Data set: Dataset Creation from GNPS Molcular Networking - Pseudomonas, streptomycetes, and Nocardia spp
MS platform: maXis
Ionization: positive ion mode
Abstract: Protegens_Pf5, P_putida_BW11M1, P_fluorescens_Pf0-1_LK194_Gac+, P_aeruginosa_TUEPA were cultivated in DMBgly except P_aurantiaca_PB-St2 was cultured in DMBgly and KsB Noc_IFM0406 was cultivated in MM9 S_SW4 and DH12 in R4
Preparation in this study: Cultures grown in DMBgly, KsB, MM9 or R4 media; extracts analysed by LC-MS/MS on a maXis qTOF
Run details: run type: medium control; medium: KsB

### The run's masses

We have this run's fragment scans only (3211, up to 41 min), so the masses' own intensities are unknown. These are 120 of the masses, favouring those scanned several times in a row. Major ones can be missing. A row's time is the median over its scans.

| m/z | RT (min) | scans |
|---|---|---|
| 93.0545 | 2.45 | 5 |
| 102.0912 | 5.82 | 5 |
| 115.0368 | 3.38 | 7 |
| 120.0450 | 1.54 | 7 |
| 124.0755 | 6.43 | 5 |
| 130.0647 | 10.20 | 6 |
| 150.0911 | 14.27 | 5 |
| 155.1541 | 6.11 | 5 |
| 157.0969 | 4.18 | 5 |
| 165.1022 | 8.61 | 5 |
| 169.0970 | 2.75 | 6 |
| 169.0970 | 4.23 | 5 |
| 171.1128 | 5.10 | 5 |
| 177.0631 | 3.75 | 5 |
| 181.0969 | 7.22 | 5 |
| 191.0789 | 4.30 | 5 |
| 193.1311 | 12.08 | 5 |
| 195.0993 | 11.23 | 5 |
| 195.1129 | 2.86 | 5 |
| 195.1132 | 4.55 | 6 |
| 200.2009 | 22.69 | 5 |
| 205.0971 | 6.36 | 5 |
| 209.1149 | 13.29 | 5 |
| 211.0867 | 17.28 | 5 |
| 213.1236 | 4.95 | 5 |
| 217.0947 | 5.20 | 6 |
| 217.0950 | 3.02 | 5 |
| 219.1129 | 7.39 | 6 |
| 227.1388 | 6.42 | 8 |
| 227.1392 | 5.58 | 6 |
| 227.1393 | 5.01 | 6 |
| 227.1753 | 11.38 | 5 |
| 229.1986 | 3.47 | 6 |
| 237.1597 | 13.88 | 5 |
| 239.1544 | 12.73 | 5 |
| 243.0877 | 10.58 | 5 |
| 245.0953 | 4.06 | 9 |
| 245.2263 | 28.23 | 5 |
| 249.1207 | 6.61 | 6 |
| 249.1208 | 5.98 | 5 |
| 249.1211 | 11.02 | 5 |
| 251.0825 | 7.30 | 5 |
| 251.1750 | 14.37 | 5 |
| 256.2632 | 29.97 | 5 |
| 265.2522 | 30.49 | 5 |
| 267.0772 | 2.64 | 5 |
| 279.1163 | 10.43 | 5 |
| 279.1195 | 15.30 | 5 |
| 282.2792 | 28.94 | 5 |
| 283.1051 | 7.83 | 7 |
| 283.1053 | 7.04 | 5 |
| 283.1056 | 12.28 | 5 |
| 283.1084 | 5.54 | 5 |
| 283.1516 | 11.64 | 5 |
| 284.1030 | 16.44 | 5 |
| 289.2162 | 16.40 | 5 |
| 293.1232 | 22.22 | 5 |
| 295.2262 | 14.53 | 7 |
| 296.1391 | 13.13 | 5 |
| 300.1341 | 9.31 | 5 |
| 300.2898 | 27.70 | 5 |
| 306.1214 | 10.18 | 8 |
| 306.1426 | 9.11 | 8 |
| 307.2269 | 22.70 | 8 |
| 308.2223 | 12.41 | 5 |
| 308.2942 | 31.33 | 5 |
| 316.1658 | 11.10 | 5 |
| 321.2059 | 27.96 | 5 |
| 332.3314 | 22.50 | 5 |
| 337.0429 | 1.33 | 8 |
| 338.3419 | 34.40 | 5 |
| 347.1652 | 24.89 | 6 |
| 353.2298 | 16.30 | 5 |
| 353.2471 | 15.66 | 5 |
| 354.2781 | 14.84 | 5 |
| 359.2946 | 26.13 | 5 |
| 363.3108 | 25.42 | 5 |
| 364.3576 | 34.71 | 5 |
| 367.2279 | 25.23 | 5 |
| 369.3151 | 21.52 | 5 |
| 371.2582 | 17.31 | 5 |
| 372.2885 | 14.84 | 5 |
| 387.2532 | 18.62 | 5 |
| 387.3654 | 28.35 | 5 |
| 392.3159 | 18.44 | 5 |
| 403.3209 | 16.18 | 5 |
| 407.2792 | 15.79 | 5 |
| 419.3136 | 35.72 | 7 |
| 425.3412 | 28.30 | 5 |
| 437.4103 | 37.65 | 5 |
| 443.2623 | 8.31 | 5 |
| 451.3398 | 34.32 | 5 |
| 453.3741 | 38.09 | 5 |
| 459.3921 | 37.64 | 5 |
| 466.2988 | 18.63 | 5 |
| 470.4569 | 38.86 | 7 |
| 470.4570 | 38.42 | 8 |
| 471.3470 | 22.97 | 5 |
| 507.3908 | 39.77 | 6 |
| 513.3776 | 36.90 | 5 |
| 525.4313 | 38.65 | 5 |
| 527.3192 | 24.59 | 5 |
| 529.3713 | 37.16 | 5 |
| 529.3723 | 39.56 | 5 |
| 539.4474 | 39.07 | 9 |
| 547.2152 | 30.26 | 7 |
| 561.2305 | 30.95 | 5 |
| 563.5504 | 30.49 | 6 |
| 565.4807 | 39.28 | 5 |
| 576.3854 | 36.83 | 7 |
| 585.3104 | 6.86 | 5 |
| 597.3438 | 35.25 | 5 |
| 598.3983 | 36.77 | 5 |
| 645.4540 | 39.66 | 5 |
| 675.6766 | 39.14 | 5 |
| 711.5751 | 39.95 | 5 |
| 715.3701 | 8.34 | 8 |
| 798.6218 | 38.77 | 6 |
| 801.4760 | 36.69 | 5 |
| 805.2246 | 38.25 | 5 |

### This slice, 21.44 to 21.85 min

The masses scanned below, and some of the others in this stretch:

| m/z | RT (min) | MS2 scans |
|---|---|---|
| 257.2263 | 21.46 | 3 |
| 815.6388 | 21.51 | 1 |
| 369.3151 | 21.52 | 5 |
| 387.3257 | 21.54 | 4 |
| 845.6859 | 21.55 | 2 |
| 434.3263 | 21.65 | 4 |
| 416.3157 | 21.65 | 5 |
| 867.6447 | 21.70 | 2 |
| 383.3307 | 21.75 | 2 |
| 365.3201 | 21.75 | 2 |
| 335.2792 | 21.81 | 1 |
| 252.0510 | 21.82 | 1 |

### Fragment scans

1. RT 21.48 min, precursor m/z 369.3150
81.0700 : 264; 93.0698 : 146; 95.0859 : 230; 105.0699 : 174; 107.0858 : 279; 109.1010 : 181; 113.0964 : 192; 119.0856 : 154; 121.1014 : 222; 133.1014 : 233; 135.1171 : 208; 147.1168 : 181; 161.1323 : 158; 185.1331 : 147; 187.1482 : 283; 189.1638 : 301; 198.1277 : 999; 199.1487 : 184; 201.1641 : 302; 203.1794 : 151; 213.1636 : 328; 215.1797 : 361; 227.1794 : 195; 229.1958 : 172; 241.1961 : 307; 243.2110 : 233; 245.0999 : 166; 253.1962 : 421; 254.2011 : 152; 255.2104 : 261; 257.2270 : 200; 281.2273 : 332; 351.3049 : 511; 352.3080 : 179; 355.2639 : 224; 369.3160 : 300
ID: Composition C26H41O+; not identified further. Estimated probability 0.99.
Fragment ions: 369.3160: C26H41O+ (precursor); 351.3049: C26H39+; 281.2273: C21H29+; 257.2270: C19H29+; 255.2104: C19H27+; 253.1962: C19H25+; 243.2110: C18H27+; 241.1961: C18H25+; 229.1958: C17H25+; 227.1794: C17H23+; 215.1797: C16H23+; 213.1636: C16H21+; 203.1794: C15H23+; 201.1641: C15H21+; 199.1487: C15H19+; 189.1638: C14H21+; 187.1482: C14H19+; 185.1331: C14H17+; 161.1323: C12H17+; 147.1168: C11H15+; 135.1171: C10H15+; 133.1014: C10H13+; 121.1014: C9H13+; 119.0856: C9H11+; 113.0964: C7H13O+; 109.1010: C8H13+; 107.0858: C8H11+; 105.0699: C8H9+; 95.0859: C7H11+; 93.0698: C7H9+; 81.0700: C6H9+

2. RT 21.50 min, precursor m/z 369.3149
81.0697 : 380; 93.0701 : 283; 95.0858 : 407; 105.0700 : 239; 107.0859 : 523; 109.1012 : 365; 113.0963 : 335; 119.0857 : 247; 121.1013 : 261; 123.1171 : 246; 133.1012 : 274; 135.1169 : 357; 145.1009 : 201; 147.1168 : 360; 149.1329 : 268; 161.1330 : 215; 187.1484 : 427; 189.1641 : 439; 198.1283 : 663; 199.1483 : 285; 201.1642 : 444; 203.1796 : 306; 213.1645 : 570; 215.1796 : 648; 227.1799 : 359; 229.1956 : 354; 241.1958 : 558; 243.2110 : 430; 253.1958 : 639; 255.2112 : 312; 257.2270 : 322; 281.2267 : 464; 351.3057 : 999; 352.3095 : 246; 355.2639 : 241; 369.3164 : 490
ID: Composition C26H41O+; not identified further. Estimated probability 0.99.
Fragment ions: 369.3164: C26H41O+ (precursor); 351.3057: C26H39+; 281.2267: C21H29+; 257.2270: C19H29+; 255.2112: C19H27+; 253.1958: C19H25+; 243.2110: C18H27+; 241.1958: C18H25+; 229.1956: C17H25+; 227.1799: C17H23+; 215.1796: C16H23+; 213.1645: C16H21+; 203.1796: C15H23+; 201.1642: C15H21+; 199.1483: C15H19+; 189.1641: C14H21+; 187.1484: C14H19+; 161.1330: C12H17+; 149.1329: C11H17+; 147.1168: C11H15+; 145.1009: C11H13+; 135.1169: C10H15+; 133.1012: C10H13+; 123.1171: C9H15+; 121.1013: C9H13+; 119.0857: C9H11+; 113.0963: C7H13O+; 109.1012: C8H13+; 107.0859: C8H11+; 105.0700: C8H9+; 95.0858: C7H11+; 93.0701: C7H9+; 81.0697: C6H9+

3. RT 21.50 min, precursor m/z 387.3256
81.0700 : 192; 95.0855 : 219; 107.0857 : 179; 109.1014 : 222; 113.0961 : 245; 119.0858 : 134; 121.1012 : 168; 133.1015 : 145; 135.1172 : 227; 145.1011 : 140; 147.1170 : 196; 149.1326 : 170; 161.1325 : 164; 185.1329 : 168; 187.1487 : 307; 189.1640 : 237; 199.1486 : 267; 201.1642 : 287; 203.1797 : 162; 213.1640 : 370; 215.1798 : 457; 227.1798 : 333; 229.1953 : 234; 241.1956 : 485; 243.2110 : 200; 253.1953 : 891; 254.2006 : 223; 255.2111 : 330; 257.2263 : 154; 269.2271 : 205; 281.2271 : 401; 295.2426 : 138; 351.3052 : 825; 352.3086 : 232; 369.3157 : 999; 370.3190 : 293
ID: C26H43O2+; most likely C26H46O4 as [M+H-2H2O]+. No structure assigned. Estimated probability 0.86. Class: Steroids and steroid derivatives.
Fragment ions: 369.3157: C26H41O+; 351.3052: C26H39+; 269.2271: C20H29+; 257.2263: C19H29+; 255.2111: C19H27+; 243.2110: C18H27+; 241.1956: C18H25+; 229.1953: C17H25+; 227.1798: C17H23+; 215.1798: C16H23+; 213.1640: C16H21+; 203.1797: C15H23+; 201.1642: C15H21+; 199.1486: C15H19+; 189.1640: C14H21+; 187.1487: C14H19+; 185.1329: C14H17+; 161.1325: C12H17+; 149.1326: C11H17+; 147.1170: C11H15+; 145.1011: C11H13+; 135.1172: C10H15+; 133.1015: C10H13+; 121.1012: C9H13+; 119.0858: C9H11+; 113.0961: C7H13O+; 109.1014: C8H13+; 107.0857: C8H11+; 95.0855: C7H11+; 81.0700: C6H9+
Chance of each structure: CCC(O)CCC(C)C1CCC2C3C(O)CC4CC(O)CCC4(C)C3CC(O)C12C as [M+H-2H2O]+ 15%; CC(CCC(C)(C)O)C1CCC2C3C(O)CC4CC(O)CCC4(C)C3CC(O)C12C as [M+H-2H2O]+ 15%; C=C(C)CCC(C)C1CCC2C3C(O)CC4CC(O)CCC4(C)C3CC(O)C12C as [M+H-H2O]+ 7%; not listed 63%

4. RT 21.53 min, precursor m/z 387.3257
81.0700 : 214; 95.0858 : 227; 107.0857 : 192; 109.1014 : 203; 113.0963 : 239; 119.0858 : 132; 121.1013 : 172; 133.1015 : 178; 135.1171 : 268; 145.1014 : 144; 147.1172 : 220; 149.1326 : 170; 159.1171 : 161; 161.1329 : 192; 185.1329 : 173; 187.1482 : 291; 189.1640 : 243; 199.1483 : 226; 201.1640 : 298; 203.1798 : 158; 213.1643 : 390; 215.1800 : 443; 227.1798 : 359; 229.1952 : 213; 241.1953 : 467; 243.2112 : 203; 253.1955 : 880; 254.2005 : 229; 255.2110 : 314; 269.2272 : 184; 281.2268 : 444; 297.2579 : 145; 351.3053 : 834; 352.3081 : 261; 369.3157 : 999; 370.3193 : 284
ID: C26H43O2+; most likely C26H46O4 as [M+H-2H2O]+. No structure assigned. Estimated probability 0.87. Class: Steroids and steroid derivatives.
Fragment ions: 369.3157: C26H41O+; 351.3053: C26H39+; 297.2579: C22H33+; 269.2272: C20H29+; 255.2110: C19H27+; 243.2112: C18H27+; 241.1953: C18H25+; 229.1952: C17H25+; 227.1798: C17H23+; 215.1800: C16H23+; 213.1643: C16H21+; 203.1798: C15H23+; 201.1640: C15H21+; 199.1483: C15H19+; 189.1640: C14H21+; 187.1482: C14H19+; 185.1329: C14H17+; 161.1329: C12H17+; 159.1171: C12H15+; 149.1326: C11H17+; 147.1172: C11H15+; 145.1014: C11H13+; 135.1171: C10H15+; 133.1015: C10H13+; 121.1013: C9H13+; 119.0858: C9H11+; 113.0963: C7H13O+; 109.1014: C8H13+; 107.0857: C8H11+; 95.0858: C7H11+; 81.0700: C6H9+
Chance of each structure: CCC(O)CCC(C)C1CCC2C3C(O)CC4CC(O)CCC4(C)C3CC(O)C12C as [M+H-2H2O]+ 15%; CC(CCC(C)(C)O)C1CCC2C3C(O)CC4CC(O)CCC4(C)C3CC(O)C12C as [M+H-2H2O]+ 15%; C=C(C)CCC(C)C1CCC2C3C(O)CC4CC(O)CCC4(C)C3CC(O)C12C as [M+H-H2O]+ 7%; not listed 63%

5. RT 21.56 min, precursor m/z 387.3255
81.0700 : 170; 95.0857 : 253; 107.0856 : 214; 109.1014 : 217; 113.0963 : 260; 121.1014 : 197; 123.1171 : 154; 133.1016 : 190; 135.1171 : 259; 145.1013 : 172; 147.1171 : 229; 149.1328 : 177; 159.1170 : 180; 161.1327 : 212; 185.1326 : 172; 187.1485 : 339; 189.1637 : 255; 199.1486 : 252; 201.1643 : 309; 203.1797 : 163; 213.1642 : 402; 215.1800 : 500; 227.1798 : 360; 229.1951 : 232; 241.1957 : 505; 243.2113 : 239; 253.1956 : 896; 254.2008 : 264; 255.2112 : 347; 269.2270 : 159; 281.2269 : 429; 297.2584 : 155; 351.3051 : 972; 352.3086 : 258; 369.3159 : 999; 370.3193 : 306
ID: Composition C26H43O2+; not identified further. Estimated probability 1.00. Class: Steroids and steroid derivatives.
Fragment ions: 369.3159: C26H41O+; 351.3051: C26H39+; 297.2584: C22H33+; 269.2270: C20H29+; 255.2112: C19H27+; 243.2113: C18H27+; 241.1957: C18H25+; 229.1951: C17H25+; 227.1798: C17H23+; 215.1800: C16H23+; 213.1642: C16H21+; 203.1797: C15H23+; 201.1643: C15H21+; 199.1486: C15H19+; 189.1637: C14H21+; 187.1485: C14H19+; 185.1326: C14H17+; 161.1327: C12H17+; 159.1170: C12H15+; 149.1328: C11H17+; 147.1171: C11H15+; 145.1013: C11H13+; 135.1171: C10H15+; 133.1016: C10H13+; 123.1171: C9H15+; 121.1014: C9H13+; 113.0963: C7H13O+; 109.1014: C8H13+; 107.0856: C8H11+; 95.0857: C7H11+; 81.0700: C6H9+

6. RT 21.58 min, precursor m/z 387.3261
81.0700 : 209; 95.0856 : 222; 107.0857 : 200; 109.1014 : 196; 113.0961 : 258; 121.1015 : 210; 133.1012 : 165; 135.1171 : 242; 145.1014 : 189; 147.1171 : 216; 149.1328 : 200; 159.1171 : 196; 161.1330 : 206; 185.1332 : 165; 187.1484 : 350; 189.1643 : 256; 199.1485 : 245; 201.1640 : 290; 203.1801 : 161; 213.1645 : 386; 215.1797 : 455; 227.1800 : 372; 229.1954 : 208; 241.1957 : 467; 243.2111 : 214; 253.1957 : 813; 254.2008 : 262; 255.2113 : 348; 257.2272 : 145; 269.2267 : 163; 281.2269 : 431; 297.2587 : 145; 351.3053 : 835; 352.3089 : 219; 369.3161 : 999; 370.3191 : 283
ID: C26H43O2+; most likely C26H46O4 as [M+H-2H2O]+. No structure assigned. Estimated probability 0.86. Class: Steroids and steroid derivatives.
Fragment ions: 369.3161: C26H41O+; 351.3053: C26H39+; 297.2587: C22H33+; 269.2267: C20H29+; 257.2272: C19H29+; 255.2113: C19H27+; 243.2111: C18H27+; 241.1957: C18H25+; 229.1954: C17H25+; 227.1800: C17H23+; 215.1797: C16H23+; 213.1645: C16H21+; 203.1801: C15H23+; 201.1640: C15H21+; 199.1485: C15H19+; 189.1643: C14H21+; 187.1484: C14H19+; 185.1332: C14H17+; 161.1330: C12H17+; 159.1171: C12H15+; 149.1328: C11H17+; 147.1171: C11H15+; 145.1014: C11H13+; 135.1171: C10H15+; 133.1012: C10H13+; 121.1015: C9H13+; 113.0961: C7H13O+; 109.1014: C8H13+; 107.0857: C8H11+; 95.0856: C7H11+; 81.0700: C6H9+
Chance of each structure: CCC(O)CCC(C)C1CCC2C3C(O)CC4CC(O)CCC4(C)C3CC(O)C12C as [M+H-2H2O]+ 15%; CC(CCC(C)(C)O)C1CCC2C3C(O)CC4CC(O)CCC4(C)C3CC(O)C12C as [M+H-2H2O]+ 15%; C=C(C)CCC(C)C1CCC2C3C(O)CC4CC(O)CCC4(C)C3CC(O)C12C as [M+H-H2O]+ 7%; not listed 63%

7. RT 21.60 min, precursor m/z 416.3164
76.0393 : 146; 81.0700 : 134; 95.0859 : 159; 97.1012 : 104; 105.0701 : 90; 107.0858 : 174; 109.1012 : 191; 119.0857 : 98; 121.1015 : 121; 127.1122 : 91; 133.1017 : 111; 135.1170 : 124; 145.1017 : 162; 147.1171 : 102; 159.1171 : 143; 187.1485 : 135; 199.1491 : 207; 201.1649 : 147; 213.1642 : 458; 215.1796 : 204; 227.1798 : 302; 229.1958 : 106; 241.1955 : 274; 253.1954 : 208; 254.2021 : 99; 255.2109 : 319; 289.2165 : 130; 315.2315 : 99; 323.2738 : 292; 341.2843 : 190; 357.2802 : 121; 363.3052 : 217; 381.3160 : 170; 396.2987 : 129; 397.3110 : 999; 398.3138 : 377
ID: Composition C26H42NO3+; not identified further. Estimated probability 0.94. Class: Steroids and steroid derivatives.
Fragment ions: 357.2802: C24H37O2+; 341.2843: C24H37O+; 323.2738: C24H35+; 315.2315: C21H31O2+; 289.2165: C19H29O2+; 255.2109: C19H27+; 253.1954: C19H25+; 241.1955: C18H25+; 229.1958: C17H25+; 227.1798: C17H23+; 215.1796: C16H23+; 213.1642: C16H21+; 201.1649: C15H21+; 199.1491: C15H19+; 187.1485: C14H19+; 159.1171: C12H15+; 147.1171: C11H15+; 145.1017: C11H13+; 135.1170: C10H15+; 133.1017: C10H13+; 127.1122: C8H15O+; 121.1015: C9H13+; 119.0857: C9H11+; 109.1012: C8H13+; 107.0858: C8H11+; 105.0701: C8H9+; 97.1012: C7H13+; 95.0859: C7H11+; 81.0700: C6H9+; 76.0393: C2H6NO2+

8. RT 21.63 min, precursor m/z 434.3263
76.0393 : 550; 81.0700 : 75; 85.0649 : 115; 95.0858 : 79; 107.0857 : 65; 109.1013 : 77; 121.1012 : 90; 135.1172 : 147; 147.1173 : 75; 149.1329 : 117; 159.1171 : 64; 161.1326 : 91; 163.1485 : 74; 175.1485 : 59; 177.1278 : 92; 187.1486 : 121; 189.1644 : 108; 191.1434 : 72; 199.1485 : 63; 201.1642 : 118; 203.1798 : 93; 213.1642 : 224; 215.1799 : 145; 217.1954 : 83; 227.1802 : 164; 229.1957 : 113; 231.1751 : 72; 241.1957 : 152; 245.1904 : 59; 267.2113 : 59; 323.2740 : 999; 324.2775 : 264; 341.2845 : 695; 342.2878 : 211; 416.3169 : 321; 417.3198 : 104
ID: Level 3: C26H43NO4 | [M+H]+ | Glycolithocholic acid or isomer | CC(CCC(=O)NCC(=O)O)C1CCC2C3CCC4CC(O)CCC4(C)C3CCC12C. Class: Lipids and lipid-like molecules / Steroids and steroid derivatives.
Fragment ions: 341.2845: C24H37O+; 323.2740: C24H35+; 241.1957: C18H25+; 229.1957: C17H25+; 227.1802: C17H23+; 217.1954: C16H25+; 215.1799: C16H23+; 213.1642: C16H21+; 203.1798: C15H23+; 201.1642: C15H21+; 199.1485: C15H19+; 189.1644: C14H21+; 187.1486: C14H19+; 177.1278: C12H17O+; 175.1485: C13H19+; 163.1485: C12H19+; 161.1326: C12H17+; 159.1171: C12H15+; 149.1329: C11H17+; 147.1173: C11H15+; 135.1172: C10H15+; 121.1012: C9H13+; 109.1013: C8H13+; 107.0857: C8H11+; 95.0858: C7H11+; 85.0649: C5H9O+; 81.0700: C6H9+; 76.0393: C2H6NO2+

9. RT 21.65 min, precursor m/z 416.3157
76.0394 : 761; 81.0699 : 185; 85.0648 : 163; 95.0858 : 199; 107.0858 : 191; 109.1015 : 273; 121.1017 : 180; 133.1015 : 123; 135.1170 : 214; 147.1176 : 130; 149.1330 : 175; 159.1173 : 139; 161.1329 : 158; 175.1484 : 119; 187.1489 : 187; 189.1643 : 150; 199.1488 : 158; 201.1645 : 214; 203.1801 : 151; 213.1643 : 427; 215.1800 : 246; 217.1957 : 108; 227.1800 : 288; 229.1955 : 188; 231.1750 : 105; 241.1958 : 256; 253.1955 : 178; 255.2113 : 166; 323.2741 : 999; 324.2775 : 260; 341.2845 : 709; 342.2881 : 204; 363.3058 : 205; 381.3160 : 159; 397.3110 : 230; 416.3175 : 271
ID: Elutes with scan 8, and the two masses fit one molecule, C26H43NO4, as [M+H]+ there and [M+H-H2O]+ here. [M+H-H2O]+ of C26H43NO4, probably Glycolithocholic acid, CC(CCC(=O)NCC(=O)O)C1CCC2C3CCC4CC(O)CCC4(C)C3CCC12C. Estimated probability 0.80. Class: Steroids and steroid derivatives.
Fragment ions: 416.3175: C26H42NO3+ (precursor); 341.2845: C24H37O+; 323.2741: C24H35+; 255.2113: C19H27+; 253.1955: C19H25+; 241.1958: C18H25+; 231.1750: C16H23O+; 229.1955: C17H25+; 227.1800: C17H23+; 217.1957: C16H25+; 215.1800: C16H23+; 213.1643: C16H21+; 203.1801: C15H23+; 201.1645: C15H21+; 199.1488: C15H19+; 189.1643: C14H21+; 187.1489: C14H19+; 175.1484: C13H19+; 161.1329: C12H17+; 159.1173: C12H15+; 149.1330: C11H17+; 147.1176: C11H15+; 135.1170: C10H15+; 133.1015: C10H13+; 121.1017: C9H13+; 109.1015: C8H13+; 107.0858: C8H11+; 95.0858: C7H11+; 85.0648: C5H9O+; 81.0699: C6H9+; 76.0394: C2H6NO2+
Chance of each structure for C26H43NO4 [M+H-H2O]+: Glycolithocholic acid, CC(CCC(=O)NCC(=O)O)C1CCC2C3CCC4CC(O)CCC4(C)C3CCC12C 80%; not listed 20%

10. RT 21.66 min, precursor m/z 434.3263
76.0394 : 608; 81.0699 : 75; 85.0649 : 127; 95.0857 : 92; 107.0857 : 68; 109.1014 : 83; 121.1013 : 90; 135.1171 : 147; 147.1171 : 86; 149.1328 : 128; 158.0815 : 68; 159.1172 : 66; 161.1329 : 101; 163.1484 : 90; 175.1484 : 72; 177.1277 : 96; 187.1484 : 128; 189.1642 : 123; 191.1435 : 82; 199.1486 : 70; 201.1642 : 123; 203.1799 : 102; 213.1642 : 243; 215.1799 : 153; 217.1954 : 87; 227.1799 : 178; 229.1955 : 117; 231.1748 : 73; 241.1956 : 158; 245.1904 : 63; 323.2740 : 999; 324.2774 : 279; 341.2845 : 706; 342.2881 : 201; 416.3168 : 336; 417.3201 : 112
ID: Elutes with scan 9, and together they fit one molecule, C26H43NO4, as [M+H-H2O]+ there and [M+H]+ here. C26H43NO4, [M+H]+: Glycolithocholic acid or an isomer (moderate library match). CC(CCC(=O)NCC(=O)O)C1CCC2C3CCC4CC(O)CCC4(C)C3CCC12C. Belongs to Steroids and steroid derivatives.
Fragment ions: 341.2845: C24H37O+; 323.2740: C24H35+; 241.1956: C18H25+; 229.1955: C17H25+; 227.1799: C17H23+; 217.1954: C16H25+; 215.1799: C16H23+; 213.1642: C16H21+; 203.1799: C15H23+; 201.1642: C15H21+; 199.1486: C15H19+; 189.1642: C14H21+; 187.1484: C14H19+; 177.1277: C12H17O+; 175.1484: C13H19+; 163.1484: C12H19+; 161.1329: C12H17+; 159.1172: C12H15+; 149.1328: C11H17+; 147.1171: C11H15+; 135.1171: C10H15+; 121.1013: C9H13+; 109.1014: C8H13+; 107.0857: C8H11+; 95.0857: C7H11+; 85.0649: C5H9O+; 81.0699: C6H9+; 76.0394: C2H6NO2+

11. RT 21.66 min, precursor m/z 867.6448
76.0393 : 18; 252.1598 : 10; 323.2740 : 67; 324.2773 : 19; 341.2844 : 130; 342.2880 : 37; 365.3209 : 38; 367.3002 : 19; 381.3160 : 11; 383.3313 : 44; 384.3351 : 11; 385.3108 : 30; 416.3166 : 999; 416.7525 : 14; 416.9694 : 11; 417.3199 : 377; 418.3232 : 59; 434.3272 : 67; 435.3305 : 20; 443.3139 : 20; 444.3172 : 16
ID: Elutes with scan 9, and the two masses fit one molecule, C26H43NO4, as [M+H-H2O]+ there and [2M+H]+ here. So this ion is probably C52H87N2O8+.
Fragment ions: 434.3272: C26H44NO4+; 416.3166: C26H42NO3+; 383.3313: C27H43O+; 341.2844: C24H37O+; 323.2740: C24H35+

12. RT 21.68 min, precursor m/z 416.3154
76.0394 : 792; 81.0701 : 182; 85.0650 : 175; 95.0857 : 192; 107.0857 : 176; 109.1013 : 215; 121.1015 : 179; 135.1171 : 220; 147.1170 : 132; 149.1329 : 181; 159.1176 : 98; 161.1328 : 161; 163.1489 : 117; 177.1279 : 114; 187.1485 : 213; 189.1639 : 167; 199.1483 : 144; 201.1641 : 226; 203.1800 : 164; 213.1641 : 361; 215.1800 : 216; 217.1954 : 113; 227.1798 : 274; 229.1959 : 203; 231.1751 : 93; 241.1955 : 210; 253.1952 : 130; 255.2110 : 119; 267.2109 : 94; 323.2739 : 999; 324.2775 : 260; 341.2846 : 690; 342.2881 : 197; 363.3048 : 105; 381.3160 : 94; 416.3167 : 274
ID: Elutes with scan 8, and together they fit one molecule, C26H43NO4, as [M+H]+ there and [M+H-H2O]+ here. That would make the ion C26H42NO3+.
Fragment ions: 416.3167: C26H42NO3+ (precursor); 341.2846: C24H37O+; 323.2739: C24H35+; 267.2109: C20H27+; 255.2110: C19H27+; 253.1952: C19H25+; 241.1955: C18H25+; 231.1751: C16H23O+; 229.1959: C17H25+; 227.1798: C17H23+; 217.1954: C16H25+; 215.1800: C16H23+; 213.1641: C16H21+; 203.1800: C15H23+; 201.1641: C15H21+; 199.1483: C15H19+; 189.1639: C14H21+; 187.1485: C14H19+; 177.1279: C12H17O+; 163.1489: C12H19+; 161.1328: C12H17+; 159.1176: C12H15+; 149.1329: C11H17+; 147.1170: C11H15+; 135.1171: C10H15+; 121.1015: C9H13+; 109.1013: C8H13+; 107.0857: C8H11+; 95.0857: C7H11+; 85.0650: C5H9O+; 81.0701: C6H9+; 76.0394: C2H6NO2+

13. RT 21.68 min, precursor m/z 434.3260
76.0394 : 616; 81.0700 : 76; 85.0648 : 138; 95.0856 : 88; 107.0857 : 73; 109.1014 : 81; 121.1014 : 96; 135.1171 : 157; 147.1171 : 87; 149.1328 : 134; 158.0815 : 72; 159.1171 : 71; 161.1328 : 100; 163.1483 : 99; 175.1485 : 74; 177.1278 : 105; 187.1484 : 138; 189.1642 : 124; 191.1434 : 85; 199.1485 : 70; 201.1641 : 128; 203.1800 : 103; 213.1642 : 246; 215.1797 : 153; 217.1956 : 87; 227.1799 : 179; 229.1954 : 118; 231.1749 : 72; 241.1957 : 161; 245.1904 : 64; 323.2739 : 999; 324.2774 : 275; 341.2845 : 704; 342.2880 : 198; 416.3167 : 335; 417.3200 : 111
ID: Elutes with scan 9, and together they fit one molecule, C26H43NO4, as [M+H-H2O]+ there and [M+H]+ here. C26H43NO4, [M+H]+: Glycolithocholic acid or an isomer (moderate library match). CC(CCC(=O)NCC(=O)O)C1CCC2C3CCC4CC(O)CCC4(C)C3CCC12C. Class: Lipids and lipid-like molecules / Steroids and steroid derivatives.
Fragment ions: 341.2845: C24H37O+; 323.2739: C24H35+; 241.1957: C18H25+; 229.1954: C17H25+; 227.1799: C17H23+; 217.1956: C16H25+; 215.1797: C16H23+; 213.1642: C16H21+; 203.1800: C15H23+; 201.1641: C15H21+; 199.1485: C15H19+; 189.1642: C14H21+; 187.1484: C14H19+; 177.1278: C12H17O+; 175.1485: C13H19+; 163.1483: C12H19+; 161.1328: C12H17+; 159.1171: C12H15+; 149.1328: C11H17+; 147.1171: C11H15+; 135.1171: C10H15+; 121.1014: C9H13+; 109.1014: C8H13+; 107.0857: C8H11+; 95.0856: C7H11+; 85.0648: C5H9O+; 81.0700: C6H9+; 76.0394: C2H6NO2+

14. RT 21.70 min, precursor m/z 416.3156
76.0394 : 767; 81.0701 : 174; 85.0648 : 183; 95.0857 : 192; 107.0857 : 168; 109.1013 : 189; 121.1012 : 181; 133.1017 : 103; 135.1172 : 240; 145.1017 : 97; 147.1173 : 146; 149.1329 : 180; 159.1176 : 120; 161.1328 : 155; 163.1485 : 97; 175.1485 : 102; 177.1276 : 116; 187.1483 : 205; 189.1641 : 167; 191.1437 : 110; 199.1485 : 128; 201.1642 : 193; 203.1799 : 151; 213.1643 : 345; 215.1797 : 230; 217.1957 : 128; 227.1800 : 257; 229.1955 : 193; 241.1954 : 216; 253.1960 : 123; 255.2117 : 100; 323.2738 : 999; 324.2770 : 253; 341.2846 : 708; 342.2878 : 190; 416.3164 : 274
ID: Comes out with scan 8, and the two masses fit one molecule, C26H43NO4, as [M+H]+ there and [M+H-H2O]+ here. The ion is then C26H42NO3+.
Fragment ions: 416.3164: C26H42NO3+ (precursor); 341.2846: C24H37O+; 323.2738: C24H35+; 255.2117: C19H27+; 253.1960: C19H25+; 241.1954: C18H25+; 229.1955: C17H25+; 227.1800: C17H23+; 217.1957: C16H25+; 215.1797: C16H23+; 213.1643: C16H21+; 203.1799: C15H23+; 201.1642: C15H21+; 199.1485: C15H19+; 191.1437: C13H19O+; 189.1641: C14H21+; 187.1483: C14H19+; 177.1276: C12H17O+; 175.1485: C13H19+; 163.1485: C12H19+; 161.1328: C12H17+; 159.1176: C12H15+; 149.1329: C11H17+; 147.1173: C11H15+; 145.1017: C11H13+; 135.1172: C10H15+; 133.1017: C10H13+; 121.1012: C9H13+; 109.1013: C8H13+; 107.0857: C8H11+; 95.0857: C7H11+; 85.0648: C5H9O+; 81.0701: C6H9+; 76.0394: C2H6NO2+

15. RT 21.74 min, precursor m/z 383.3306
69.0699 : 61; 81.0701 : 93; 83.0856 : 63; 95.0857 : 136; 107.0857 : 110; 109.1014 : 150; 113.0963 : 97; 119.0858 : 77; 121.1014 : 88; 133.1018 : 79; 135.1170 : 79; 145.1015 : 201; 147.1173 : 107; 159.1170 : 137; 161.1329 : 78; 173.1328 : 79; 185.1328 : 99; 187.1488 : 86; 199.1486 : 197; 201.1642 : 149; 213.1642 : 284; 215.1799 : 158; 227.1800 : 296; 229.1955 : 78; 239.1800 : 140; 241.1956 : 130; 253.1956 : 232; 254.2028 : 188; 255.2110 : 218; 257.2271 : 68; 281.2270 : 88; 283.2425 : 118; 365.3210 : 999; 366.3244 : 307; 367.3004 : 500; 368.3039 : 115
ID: C27H43O+; most likely C27H46O3 as [M+H-2H2O]+. No structure assigned. Estimated probability 0.89. Class: Steroids and steroid derivatives.
Fragment ions: 367.3004: C26H39O+; 365.3210: C27H41+; 283.2425: C21H31+; 281.2270: C21H29+; 257.2271: C19H29+; 255.2110: C19H27+; 254.2028: C19H26+•; 253.1956: C19H25+; 241.1956: C18H25+; 239.1800: C18H23+; 229.1955: C17H25+; 227.1800: C17H23+; 215.1799: C16H23+; 213.1642: C16H21+; 201.1642: C15H21+; 199.1486: C15H19+; 187.1488: C14H19+; 185.1328: C14H17+; 173.1328: C13H17+; 161.1329: C12H17+; 159.1170: C12H15+; 147.1173: C11H15+; 145.1015: C11H13+; 135.1170: C10H15+; 133.1018: C10H13+; 121.1014: C9H13+; 119.0858: C9H11+; 113.0963: C7H13O+; 109.1014: C8H13+; 107.0857: C8H11+; 95.0857: C7H11+; 83.0856: C6H11+; 81.0701: C6H9+; 69.0699: C5H9+

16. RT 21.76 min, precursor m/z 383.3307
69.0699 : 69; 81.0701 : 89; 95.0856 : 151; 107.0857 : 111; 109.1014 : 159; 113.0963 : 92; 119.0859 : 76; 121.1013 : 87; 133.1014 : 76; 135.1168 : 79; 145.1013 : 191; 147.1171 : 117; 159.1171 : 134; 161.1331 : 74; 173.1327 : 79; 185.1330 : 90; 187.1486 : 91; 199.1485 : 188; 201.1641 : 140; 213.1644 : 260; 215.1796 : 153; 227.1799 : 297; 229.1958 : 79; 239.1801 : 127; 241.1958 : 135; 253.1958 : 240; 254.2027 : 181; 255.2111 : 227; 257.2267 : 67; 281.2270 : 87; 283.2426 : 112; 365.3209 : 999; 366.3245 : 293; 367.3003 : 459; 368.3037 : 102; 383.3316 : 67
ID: C27H43O+; most likely C27H46O3 as [M+H-2H2O]+. No structure assigned. Estimated probability 0.89. Class: Steroids and steroid derivatives.
Fragment ions: 383.3316: C27H43O+ (precursor); 367.3003: C26H39O+; 365.3209: C27H41+; 283.2426: C21H31+; 281.2270: C21H29+; 257.2267: C19H29+; 255.2111: C19H27+; 254.2027: C19H26+•; 253.1958: C19H25+; 241.1958: C18H25+; 239.1801: C18H23+; 229.1958: C17H25+; 227.1799: C17H23+; 215.1796: C16H23+; 213.1644: C16H21+; 201.1641: C15H21+; 199.1485: C15H19+; 187.1486: C14H19+; 185.1330: C14H17+; 173.1327: C13H17+; 161.1331: C12H17+; 159.1171: C12H15+; 147.1171: C11H15+; 145.1013: C11H13+; 135.1168: C10H15+; 133.1014: C10H13+; 121.1013: C9H13+; 119.0859: C9H11+; 113.0963: C7H13O+; 109.1014: C8H13+; 107.0857: C8H11+; 95.0856: C7H11+; 81.0701: C6H9+; 69.0699: C5H9+

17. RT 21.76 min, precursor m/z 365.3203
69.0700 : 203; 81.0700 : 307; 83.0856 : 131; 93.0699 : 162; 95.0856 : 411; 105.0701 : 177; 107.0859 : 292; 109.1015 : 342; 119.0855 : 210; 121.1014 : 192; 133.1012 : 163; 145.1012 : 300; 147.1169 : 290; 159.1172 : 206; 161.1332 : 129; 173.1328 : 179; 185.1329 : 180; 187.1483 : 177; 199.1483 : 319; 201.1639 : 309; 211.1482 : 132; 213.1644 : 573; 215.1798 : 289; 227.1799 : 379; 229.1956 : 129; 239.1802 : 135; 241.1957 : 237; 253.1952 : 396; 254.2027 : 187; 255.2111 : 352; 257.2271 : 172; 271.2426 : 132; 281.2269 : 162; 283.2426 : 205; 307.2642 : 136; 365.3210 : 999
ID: Composition C27H41+; not identified further. Another ion of the same compound would help confirm this. Estimated probability 0.97.
Fragment ions: 365.3210: C27H41+ (precursor); 283.2426: C21H31+; 281.2269: C21H29+; 271.2426: C20H31+; 257.2271: C19H29+; 255.2111: C19H27+; 254.2027: C19H26+•; 253.1952: C19H25+; 241.1957: C18H25+; 239.1802: C18H23+; 229.1956: C17H25+; 227.1799: C17H23+; 215.1798: C16H23+; 213.1644: C16H21+; 211.1482: C16H19+; 201.1639: C15H21+; 199.1483: C15H19+; 187.1483: C14H19+; 185.1329: C14H17+; 173.1328: C13H17+; 161.1332: C12H17+; 159.1172: C12H15+; 147.1169: C11H15+; 145.1012: C11H13+; 133.1012: C10H13+; 121.1014: C9H13+; 119.0855: C9H11+; 109.1015: C8H13+; 107.0859: C8H11+; 105.0701: C8H9+; 95.0856: C7H11+; 93.0699: C7H9+; 83.0856: C6H11+; 81.0700: C6H9+; 69.0700: C5H9+

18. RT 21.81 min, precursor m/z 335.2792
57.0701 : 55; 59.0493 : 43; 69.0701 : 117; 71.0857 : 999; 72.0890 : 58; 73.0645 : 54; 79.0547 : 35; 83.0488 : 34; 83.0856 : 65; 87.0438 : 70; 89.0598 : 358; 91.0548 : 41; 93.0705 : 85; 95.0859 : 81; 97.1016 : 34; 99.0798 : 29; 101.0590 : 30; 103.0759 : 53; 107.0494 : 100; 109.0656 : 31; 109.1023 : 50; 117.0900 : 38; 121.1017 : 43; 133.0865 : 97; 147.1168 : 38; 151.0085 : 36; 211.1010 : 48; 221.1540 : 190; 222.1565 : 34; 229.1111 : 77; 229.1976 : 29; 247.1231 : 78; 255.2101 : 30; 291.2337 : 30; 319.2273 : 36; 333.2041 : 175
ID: Ion formula probably C18H39O5+. Estimated probability 0.55.
Fragment ions: 121.1017: C9H13+; 109.1023: C8H13+; 107.0494: C7H7O+; 103.0759: C5H11O2+; 95.0859: C7H11+; 93.0705: C7H9+; 91.0548: C7H7+; 87.0438: C4H7O2+; 83.0856: C6H11+; 73.0645: C4H9O+; 71.0857: C5H11+; 69.0701: C5H9+; 59.0493: C3H7O+; 57.0701: C4H9+
Chance of each structure for C18H38O5 [M+H]+: 2-[2-[2-(2-decoxyethoxy)ethoxy]ethoxy]ethanol, CCCCCCCCCCOCCOCCOCCOCCO 22%; not listed 78%

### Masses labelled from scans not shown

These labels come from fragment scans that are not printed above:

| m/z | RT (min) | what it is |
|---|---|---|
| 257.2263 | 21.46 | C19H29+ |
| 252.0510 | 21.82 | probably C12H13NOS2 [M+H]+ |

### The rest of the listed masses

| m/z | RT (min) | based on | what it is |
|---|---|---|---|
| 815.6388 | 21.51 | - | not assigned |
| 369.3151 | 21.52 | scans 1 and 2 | C26H41O+ |
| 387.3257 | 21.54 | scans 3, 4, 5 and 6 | probably C26H46O4 [M+H-2H2O]+ |
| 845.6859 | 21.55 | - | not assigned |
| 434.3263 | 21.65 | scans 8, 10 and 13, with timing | probably [M+H]+ of the molecule that gives 416.3157 (likely Glycolithocholic acid) |
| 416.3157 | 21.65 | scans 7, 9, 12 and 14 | likely Glycolithocholic acid, C26H43NO4 [M+H-H2O]+ |
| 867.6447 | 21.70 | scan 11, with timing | probably [2M+H]+ of the molecule that gives 416.3157 (likely Glycolithocholic acid) |
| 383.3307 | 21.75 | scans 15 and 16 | probably C27H46O3 [M+H-2H2O]+ |
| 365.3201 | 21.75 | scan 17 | probably C27H41+ |
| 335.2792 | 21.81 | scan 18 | tentatively C18H39O5+ |

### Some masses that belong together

- At 21.65 min, 3 masses probably come from one molecule, likely Glycolithocholic acid (C26H43NO4): 416.3157 [M+H-H2O]+, 434.3263 [M+H]+ and 867.6447 [2M+H]+.